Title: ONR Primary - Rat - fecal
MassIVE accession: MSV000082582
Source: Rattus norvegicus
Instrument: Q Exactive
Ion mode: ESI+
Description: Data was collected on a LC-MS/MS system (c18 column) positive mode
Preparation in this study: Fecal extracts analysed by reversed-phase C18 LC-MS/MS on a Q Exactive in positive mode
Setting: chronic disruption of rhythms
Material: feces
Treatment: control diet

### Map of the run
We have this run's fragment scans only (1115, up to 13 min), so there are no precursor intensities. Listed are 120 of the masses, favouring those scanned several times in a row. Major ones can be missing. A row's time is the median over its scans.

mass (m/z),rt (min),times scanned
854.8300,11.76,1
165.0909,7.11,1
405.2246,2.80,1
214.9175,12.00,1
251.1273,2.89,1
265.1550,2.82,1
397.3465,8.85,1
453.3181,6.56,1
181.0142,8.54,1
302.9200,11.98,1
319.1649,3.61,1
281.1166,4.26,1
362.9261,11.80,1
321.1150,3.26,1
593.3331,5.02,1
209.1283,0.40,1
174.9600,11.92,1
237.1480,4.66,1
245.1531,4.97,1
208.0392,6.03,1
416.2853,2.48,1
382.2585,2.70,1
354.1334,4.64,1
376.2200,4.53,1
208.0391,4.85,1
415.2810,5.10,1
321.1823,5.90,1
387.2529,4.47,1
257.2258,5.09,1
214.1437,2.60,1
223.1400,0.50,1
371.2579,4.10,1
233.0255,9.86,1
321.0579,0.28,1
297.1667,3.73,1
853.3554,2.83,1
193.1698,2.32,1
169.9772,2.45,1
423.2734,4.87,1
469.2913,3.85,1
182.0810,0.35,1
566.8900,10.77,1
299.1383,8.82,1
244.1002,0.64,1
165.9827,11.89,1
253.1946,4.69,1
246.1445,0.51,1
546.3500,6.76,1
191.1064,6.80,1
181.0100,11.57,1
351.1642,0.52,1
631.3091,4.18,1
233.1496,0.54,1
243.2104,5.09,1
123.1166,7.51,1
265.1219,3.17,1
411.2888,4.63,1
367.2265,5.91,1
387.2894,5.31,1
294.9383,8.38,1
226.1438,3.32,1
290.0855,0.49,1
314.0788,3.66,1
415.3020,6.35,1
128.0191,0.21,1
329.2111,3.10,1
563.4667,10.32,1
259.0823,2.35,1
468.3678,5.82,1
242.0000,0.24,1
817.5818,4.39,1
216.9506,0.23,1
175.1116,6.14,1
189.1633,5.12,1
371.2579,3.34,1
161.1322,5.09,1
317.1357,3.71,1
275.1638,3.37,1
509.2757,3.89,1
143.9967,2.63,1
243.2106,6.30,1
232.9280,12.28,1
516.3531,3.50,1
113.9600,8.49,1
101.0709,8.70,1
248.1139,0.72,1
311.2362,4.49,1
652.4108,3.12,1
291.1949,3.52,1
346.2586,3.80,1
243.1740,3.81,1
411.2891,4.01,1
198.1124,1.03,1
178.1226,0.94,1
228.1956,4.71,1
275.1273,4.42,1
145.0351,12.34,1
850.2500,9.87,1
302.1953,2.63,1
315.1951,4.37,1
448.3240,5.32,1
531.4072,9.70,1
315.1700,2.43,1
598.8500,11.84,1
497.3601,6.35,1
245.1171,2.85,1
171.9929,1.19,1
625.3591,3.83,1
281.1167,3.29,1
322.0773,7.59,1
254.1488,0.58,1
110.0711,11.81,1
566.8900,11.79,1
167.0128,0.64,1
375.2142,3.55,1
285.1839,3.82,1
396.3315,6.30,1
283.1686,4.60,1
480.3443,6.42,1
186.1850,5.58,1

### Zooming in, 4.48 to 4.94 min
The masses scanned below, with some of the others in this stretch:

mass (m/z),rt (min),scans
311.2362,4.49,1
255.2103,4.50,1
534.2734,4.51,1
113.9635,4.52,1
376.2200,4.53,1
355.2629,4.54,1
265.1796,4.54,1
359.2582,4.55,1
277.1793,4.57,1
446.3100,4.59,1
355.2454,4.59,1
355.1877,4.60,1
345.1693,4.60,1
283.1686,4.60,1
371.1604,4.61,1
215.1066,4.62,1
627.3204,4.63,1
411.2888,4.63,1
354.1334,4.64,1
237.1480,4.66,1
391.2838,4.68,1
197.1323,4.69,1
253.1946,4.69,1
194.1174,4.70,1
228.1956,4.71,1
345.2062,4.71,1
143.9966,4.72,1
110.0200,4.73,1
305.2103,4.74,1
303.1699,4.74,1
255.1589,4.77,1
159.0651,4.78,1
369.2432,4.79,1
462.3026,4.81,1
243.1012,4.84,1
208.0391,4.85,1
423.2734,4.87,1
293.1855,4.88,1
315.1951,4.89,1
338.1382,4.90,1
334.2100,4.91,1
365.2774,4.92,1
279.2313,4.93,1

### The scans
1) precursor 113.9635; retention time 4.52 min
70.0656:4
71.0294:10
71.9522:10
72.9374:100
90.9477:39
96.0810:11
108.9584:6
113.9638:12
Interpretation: Probably not a sample metabolite as such: iron adduct ion, FeC2H4NO+. (p = 0.97)

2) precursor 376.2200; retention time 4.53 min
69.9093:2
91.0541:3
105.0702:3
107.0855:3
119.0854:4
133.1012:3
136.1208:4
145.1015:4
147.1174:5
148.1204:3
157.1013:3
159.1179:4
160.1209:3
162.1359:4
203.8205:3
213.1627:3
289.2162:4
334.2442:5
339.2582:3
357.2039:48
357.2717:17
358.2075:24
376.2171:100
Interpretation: Fragments with one fitting formula: 157.1013 C12H13+, 147.1174 C11H15+, 145.1015 C11H13+, 133.1012 C10H13+, 119.0854 C9H11+, 107.0855 C8H11+, 105.0702 C8H9+, 91.0541 C7H7+. No formula scored well. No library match.

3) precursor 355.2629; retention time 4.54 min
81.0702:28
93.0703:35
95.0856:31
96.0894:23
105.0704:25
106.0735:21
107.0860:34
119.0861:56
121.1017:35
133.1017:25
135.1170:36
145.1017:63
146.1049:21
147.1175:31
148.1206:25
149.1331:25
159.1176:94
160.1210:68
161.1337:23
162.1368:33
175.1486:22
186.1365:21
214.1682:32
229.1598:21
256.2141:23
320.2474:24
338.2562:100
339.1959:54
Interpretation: Ion formula probably C24H35O2+. (p = 0.58).
Peak formulas, by exact mass:
81.0702 C6H9+
93.0703 C7H9+
95.0856 C7H11+
105.0704 C8H9+
107.0860 C8H11+
119.0861 C9H11+
121.1017 C9H13+
133.1017 C10H13+
135.1170 C10H15+
145.1017 C11H13+
147.1175 C11H15+
149.1331 C11H17+
159.1176 C12H15+
175.1486 C13H19+
229.1598 C16H21O+

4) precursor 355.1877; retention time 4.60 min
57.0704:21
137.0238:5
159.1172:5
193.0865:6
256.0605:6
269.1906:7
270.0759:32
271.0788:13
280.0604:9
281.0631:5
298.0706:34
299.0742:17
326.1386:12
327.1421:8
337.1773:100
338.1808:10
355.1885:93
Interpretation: C20H28NaO4+; most likely C20H28O4 as [M+Na]+. No structure assigned. (p = 0.71).
Peak formulas, by exact mass:
57.0704 C4H9+
137.0238 C7H5O3+
159.1172 C12H15+
193.0865 C11H13O3+
269.1906 C19H25O+
337.1773 C20H26NaO3+
355.1885 C20H28NaO4+ precursor

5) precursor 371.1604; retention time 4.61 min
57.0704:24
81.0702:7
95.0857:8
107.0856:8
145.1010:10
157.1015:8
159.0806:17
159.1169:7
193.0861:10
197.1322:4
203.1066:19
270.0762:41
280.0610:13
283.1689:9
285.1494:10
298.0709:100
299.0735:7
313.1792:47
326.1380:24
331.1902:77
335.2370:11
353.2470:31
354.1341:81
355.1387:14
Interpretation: Elutes with scan 4, and the two masses fit one molecule, C20H28O4, as [M+Na]+ there and [M+K]+ here. From this scan alone: Losses from the precursor: NH3 to 354.1341. Fragments with one fitting formula: 159.1169 C12H15+, 157.1015 C12H13+, 145.1010 C11H13+, 107.0856 C8H11+, 95.0857 C7H11+, 81.0702 C6H9+, 57.0704 C4H9+. No formula scored well. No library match.

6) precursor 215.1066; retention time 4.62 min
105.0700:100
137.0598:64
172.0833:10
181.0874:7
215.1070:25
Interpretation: [M+H]+ of C14H14O2; a weak lead is Dihydropinosylvin, Oc1cc(O)cc(CCc2ccccc2)c1 or something close to it. (p = 0.50).
Peak formulas, by exact mass:
105.0700 C8H9+
137.0598 C8H9O2+
215.1070 C14H15O2+ precursor

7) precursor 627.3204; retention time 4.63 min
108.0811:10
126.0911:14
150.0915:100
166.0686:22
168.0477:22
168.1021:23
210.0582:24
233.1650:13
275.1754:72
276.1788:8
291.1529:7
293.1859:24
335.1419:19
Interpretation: Ion formula probably C33H47N4O6S+. (p = 0.81).
Peak formulas, by exact mass:
108.0811 C7H10N+
126.0911 C7H12NO+
150.0915 C9H12NO+
166.0686 C9H12NS+
168.0477 C8H10NOS+
168.1021 C9H14NO2+
210.0582 C10H12NO2S+
233.1650 C14H21N2O+
275.1754 C16H23N2O2+
291.1529 C16H23N2OS+
293.1859 C16H25N2O3+

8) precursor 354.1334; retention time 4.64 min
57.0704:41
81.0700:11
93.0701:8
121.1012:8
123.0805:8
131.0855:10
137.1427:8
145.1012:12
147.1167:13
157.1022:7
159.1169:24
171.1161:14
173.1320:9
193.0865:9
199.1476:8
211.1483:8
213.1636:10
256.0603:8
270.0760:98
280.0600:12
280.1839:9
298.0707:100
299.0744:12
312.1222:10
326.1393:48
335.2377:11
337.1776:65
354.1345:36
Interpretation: Ion formula C20H20NO5+; adduct and structure open. (p = 0.98).
Peak formulas, by exact mass:
57.0704 C4H9+
81.0700 C6H9+
93.0701 C7H9+
121.1012 C9H13+
123.0805 C8H11O+
131.0855 C10H11+
145.1012 C11H13+
147.1167 C11H15+
157.1022 C12H13+
159.1169 C12H15+
171.1161 C13H15+
193.0865 C11H13O3+
256.0603 C14H10NO4+
270.0760 C15H12NO4+
280.0600 C16H10NO4+
298.0707 C16H12NO5+
312.1222 C18H18NO4+
326.1393 C19H20NO4+
354.1345 C20H20NO5+ precursor

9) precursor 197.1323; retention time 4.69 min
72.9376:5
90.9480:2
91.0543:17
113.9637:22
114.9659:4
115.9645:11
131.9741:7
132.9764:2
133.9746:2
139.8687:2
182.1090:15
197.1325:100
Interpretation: Ion formula probably C15H17+. A better scan would help confirm this.

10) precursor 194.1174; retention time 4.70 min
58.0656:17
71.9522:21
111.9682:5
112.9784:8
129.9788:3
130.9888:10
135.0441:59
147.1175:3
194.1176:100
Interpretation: C11H16NO2+; most likely C11H16NO2 as [M]+. No structure assigned. (p = 0.81).
Candidates for C11H16NO2 [M]+, with the chance of each:
(4-carboxyphenyl)methyl-trimethylazanium, C[N+](C)(C)Cc1ccc(C(=O)O)cc1 48%
(3-carboxyphenyl)methyl-trimethylazanium, C[N+](C)(C)Cc1cccc(C(=O)O)c1 3%
something else 49%
Peak formulas, by exact mass:
58.0656 C3H8N+
135.0441 C8H7O2+
194.1176 C11H16NO2+ precursor

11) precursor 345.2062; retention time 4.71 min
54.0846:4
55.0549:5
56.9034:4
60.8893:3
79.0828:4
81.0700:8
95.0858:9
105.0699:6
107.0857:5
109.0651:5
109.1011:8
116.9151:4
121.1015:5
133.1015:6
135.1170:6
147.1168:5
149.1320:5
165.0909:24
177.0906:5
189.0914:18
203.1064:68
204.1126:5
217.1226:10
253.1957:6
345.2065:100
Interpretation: C21H29O4+; most likely C21H28O4 as [M+H]+. No structure assigned. (p = 0.78).
Candidates for C21H28O4 [M+H]+, with the chance of each:
CC(=CCCC1(C)C=Cc2c(C)c(O)c(C)c(C)c2O1)CCC(=O)O (in silico) 15%
something else 85%
Peak formulas, by exact mass:
55.0549 C4H7+
81.0700 C6H9+
95.0858 C7H11+
105.0699 C8H9+
107.0857 C8H11+
109.0651 C7H9O+
109.1011 C8H13+
121.1015 C9H13+
133.1015 C10H13+
135.1170 C10H15+
147.1168 C11H15+
149.1320 C11H17+
165.0909 C10H13O2+
177.0906 C11H13O2+
189.0914 C12H13O2+
203.1064 C13H15O2+
217.1226 C14H17O2+
253.1957 C19H25+
345.2065 C21H29O4+ precursor

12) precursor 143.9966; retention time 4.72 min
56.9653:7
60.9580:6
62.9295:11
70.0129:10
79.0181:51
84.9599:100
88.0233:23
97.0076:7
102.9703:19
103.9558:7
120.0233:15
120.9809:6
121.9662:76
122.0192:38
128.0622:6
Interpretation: Reads as inorganic or metal-containing ion. A better scan would help confirm this. (p = 0.78)

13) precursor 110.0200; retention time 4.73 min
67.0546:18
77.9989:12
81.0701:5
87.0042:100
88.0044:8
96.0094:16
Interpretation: No formula scored well. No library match.

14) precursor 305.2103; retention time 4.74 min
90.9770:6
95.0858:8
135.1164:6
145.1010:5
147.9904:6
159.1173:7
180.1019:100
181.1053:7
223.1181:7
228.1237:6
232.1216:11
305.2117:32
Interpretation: Ion formula C19H29O3+; adduct and structure open. A better scan would help confirm this. Much of the strong signal is not assigned to this ion.

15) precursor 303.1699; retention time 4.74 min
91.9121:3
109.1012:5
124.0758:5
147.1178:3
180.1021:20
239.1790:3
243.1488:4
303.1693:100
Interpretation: C17H23N2O3+; most likely C17H22N2O3 as [M+H]+. No structure assigned. (p = 0.86).
Candidates for C17H22N2O3 [M+H]+, with the chance of each:
CCC1=C(C)C(=O)NC1=Cc1[nH]c(C)c(CCC(=O)O)c1C 17%
CCC1=C(C)C(=O)NC1=Cc1[nH]c(C)c(CC(=O)OC)c1C 4%
C=CC1=C(C)C(Cc2[nH]cc(CCC(=O)OC)c2C)NC1=O 4%
something else 75%
Peak formulas, by exact mass:
109.1012 C8H13+
124.0758 C7H10NO+
147.1178 C11H15+
180.1021 C10H14NO2+
243.1488 C15H19N2O+
303.1693 C17H23N2O3+ precursor

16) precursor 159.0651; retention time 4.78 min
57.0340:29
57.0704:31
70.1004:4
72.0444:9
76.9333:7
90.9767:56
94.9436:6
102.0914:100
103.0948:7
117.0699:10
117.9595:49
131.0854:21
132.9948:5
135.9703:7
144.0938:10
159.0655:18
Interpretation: Ion formula probably C7H11O4+. This spectrum alone may not be enough to confirm it.

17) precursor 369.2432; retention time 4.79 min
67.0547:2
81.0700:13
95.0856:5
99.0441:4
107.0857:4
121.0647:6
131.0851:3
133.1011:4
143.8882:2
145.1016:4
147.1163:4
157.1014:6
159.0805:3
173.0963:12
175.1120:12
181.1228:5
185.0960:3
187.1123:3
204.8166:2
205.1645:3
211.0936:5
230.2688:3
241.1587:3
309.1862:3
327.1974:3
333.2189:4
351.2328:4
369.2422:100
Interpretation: Ion formula probably C24H33O3+. A better scan would help confirm this. (p = 0.86).
Peak formulas, by exact mass:
67.0547 C5H7+
81.0700 C6H9+
95.0856 C7H11+
99.0441 C5H7O2+
107.0857 C8H11+
121.0647 C8H9O+
131.0851 C10H11+
133.1011 C10H13+
145.1016 C11H13+
147.1163 C11H15+
157.1014 C12H13+
159.0805 C11H11O+
173.0963 C12H13O+
175.1120 C12H15O+
181.1228 C11H17O2+
185.0960 C13H13O+
187.1123 C13H15O+
241.1587 C17H21O+
309.1862 C21H25O2+
351.2328 C24H31O2+
369.2422 C24H33O3+ precursor

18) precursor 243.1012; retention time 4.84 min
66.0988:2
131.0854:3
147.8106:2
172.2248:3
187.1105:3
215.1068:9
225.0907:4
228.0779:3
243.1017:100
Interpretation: Ion formula C15H15O3+; adduct and structure open. (p = 1.00).
Candidates for C15H14O3 [M+H]+, with the chance of each:
CC1=C2OCC(C)c3ccc(C)c(c32)C(=O)C1=O 31%
CC1=C2OC(C)(C)c3c(C)ccc(c32)C(=O)C1=O 27%
3,5,8a-trimethyl-9H-benzo[f][1]benzofuran-4,6-dione, CC1=C2C(=O)c3c(C)coc3CC2(C)C=CC1=O 10%
something else 32%
Peak formulas, by exact mass:
131.0854 C10H11+
215.1068 C14H15O2+
225.0907 C15H13O2+
228.0779 C14H12O3+•
243.1017 C15H15O3+ precursor

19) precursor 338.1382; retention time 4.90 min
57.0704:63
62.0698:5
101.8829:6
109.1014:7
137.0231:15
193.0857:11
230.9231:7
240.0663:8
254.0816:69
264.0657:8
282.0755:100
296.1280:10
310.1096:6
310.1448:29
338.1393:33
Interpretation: Ion formula C20H20NO4+; adduct and structure open. (p = 0.92).
Peak formulas, by exact mass:
57.0704 C4H9+
109.1014 C8H13+
137.0231 C7H5O3+
193.0857 C11H13O3+
240.0663 C14H10NO3+
254.0816 C15H12NO3+
264.0657 C16H10NO3+
282.0755 C16H12NO4+
296.1280 C18H18NO3+
310.1448 C19H20NO3+
338.1393 C20H20NO4+ precursor

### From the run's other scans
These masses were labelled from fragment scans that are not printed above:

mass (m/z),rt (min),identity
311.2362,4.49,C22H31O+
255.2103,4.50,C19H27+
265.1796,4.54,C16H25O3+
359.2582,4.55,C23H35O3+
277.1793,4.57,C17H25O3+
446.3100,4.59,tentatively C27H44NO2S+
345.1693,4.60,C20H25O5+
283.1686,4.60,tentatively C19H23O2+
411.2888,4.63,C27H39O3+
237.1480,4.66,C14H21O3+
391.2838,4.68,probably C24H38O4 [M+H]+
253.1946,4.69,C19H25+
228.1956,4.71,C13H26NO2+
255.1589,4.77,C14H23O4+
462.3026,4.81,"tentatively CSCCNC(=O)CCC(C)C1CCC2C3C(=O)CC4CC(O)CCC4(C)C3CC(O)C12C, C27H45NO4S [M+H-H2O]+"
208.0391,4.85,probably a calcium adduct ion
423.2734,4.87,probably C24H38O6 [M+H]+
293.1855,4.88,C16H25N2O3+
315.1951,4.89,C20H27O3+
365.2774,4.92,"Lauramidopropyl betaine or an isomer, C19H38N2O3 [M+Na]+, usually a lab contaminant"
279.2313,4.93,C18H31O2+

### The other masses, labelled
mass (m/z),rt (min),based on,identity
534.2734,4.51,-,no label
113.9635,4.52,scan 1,probably an iron adduct ion
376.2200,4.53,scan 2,no label
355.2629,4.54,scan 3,tentatively C24H35O2+
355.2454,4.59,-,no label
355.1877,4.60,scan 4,probably C20H28O4 [M+Na]+
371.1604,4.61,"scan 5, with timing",probably [M+K]+ of the molecule that gives 355.1877 (C20H28O4)
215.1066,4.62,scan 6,"tentatively Dihydropinosylvin or an isomer, C14H14O2 [M+H]+"
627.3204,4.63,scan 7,tentatively C33H47N4O6S+
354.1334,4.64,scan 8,C20H20NO5+
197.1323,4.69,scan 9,tentatively C15H17+
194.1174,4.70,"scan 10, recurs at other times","probably C11H16NO2 [M]+ (perhaps background, or a peak's tail)"
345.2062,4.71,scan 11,probably C21H28O4 [M+H]+
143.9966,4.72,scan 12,probably an inorganic or metal-containing ion
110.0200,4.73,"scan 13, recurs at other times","no label (perhaps background, or a peak's tail)"
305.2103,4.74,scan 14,probably C19H29O3+ (the spectrum may be mixed)
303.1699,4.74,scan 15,probably C17H22N2O3 [M+H]+
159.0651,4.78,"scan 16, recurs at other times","tentatively C7H11O4+ (perhaps background, or a peak's tail)"
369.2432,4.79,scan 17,tentatively C24H33O3+
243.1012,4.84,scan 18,C15H15O3+
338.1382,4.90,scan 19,C20H20NO4+
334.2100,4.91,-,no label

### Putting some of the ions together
- At 4.60 min, 2 masses probably come from one molecule, C20H28O4: 355.1877 [M+Na]+ and 371.1604 [M+K]+.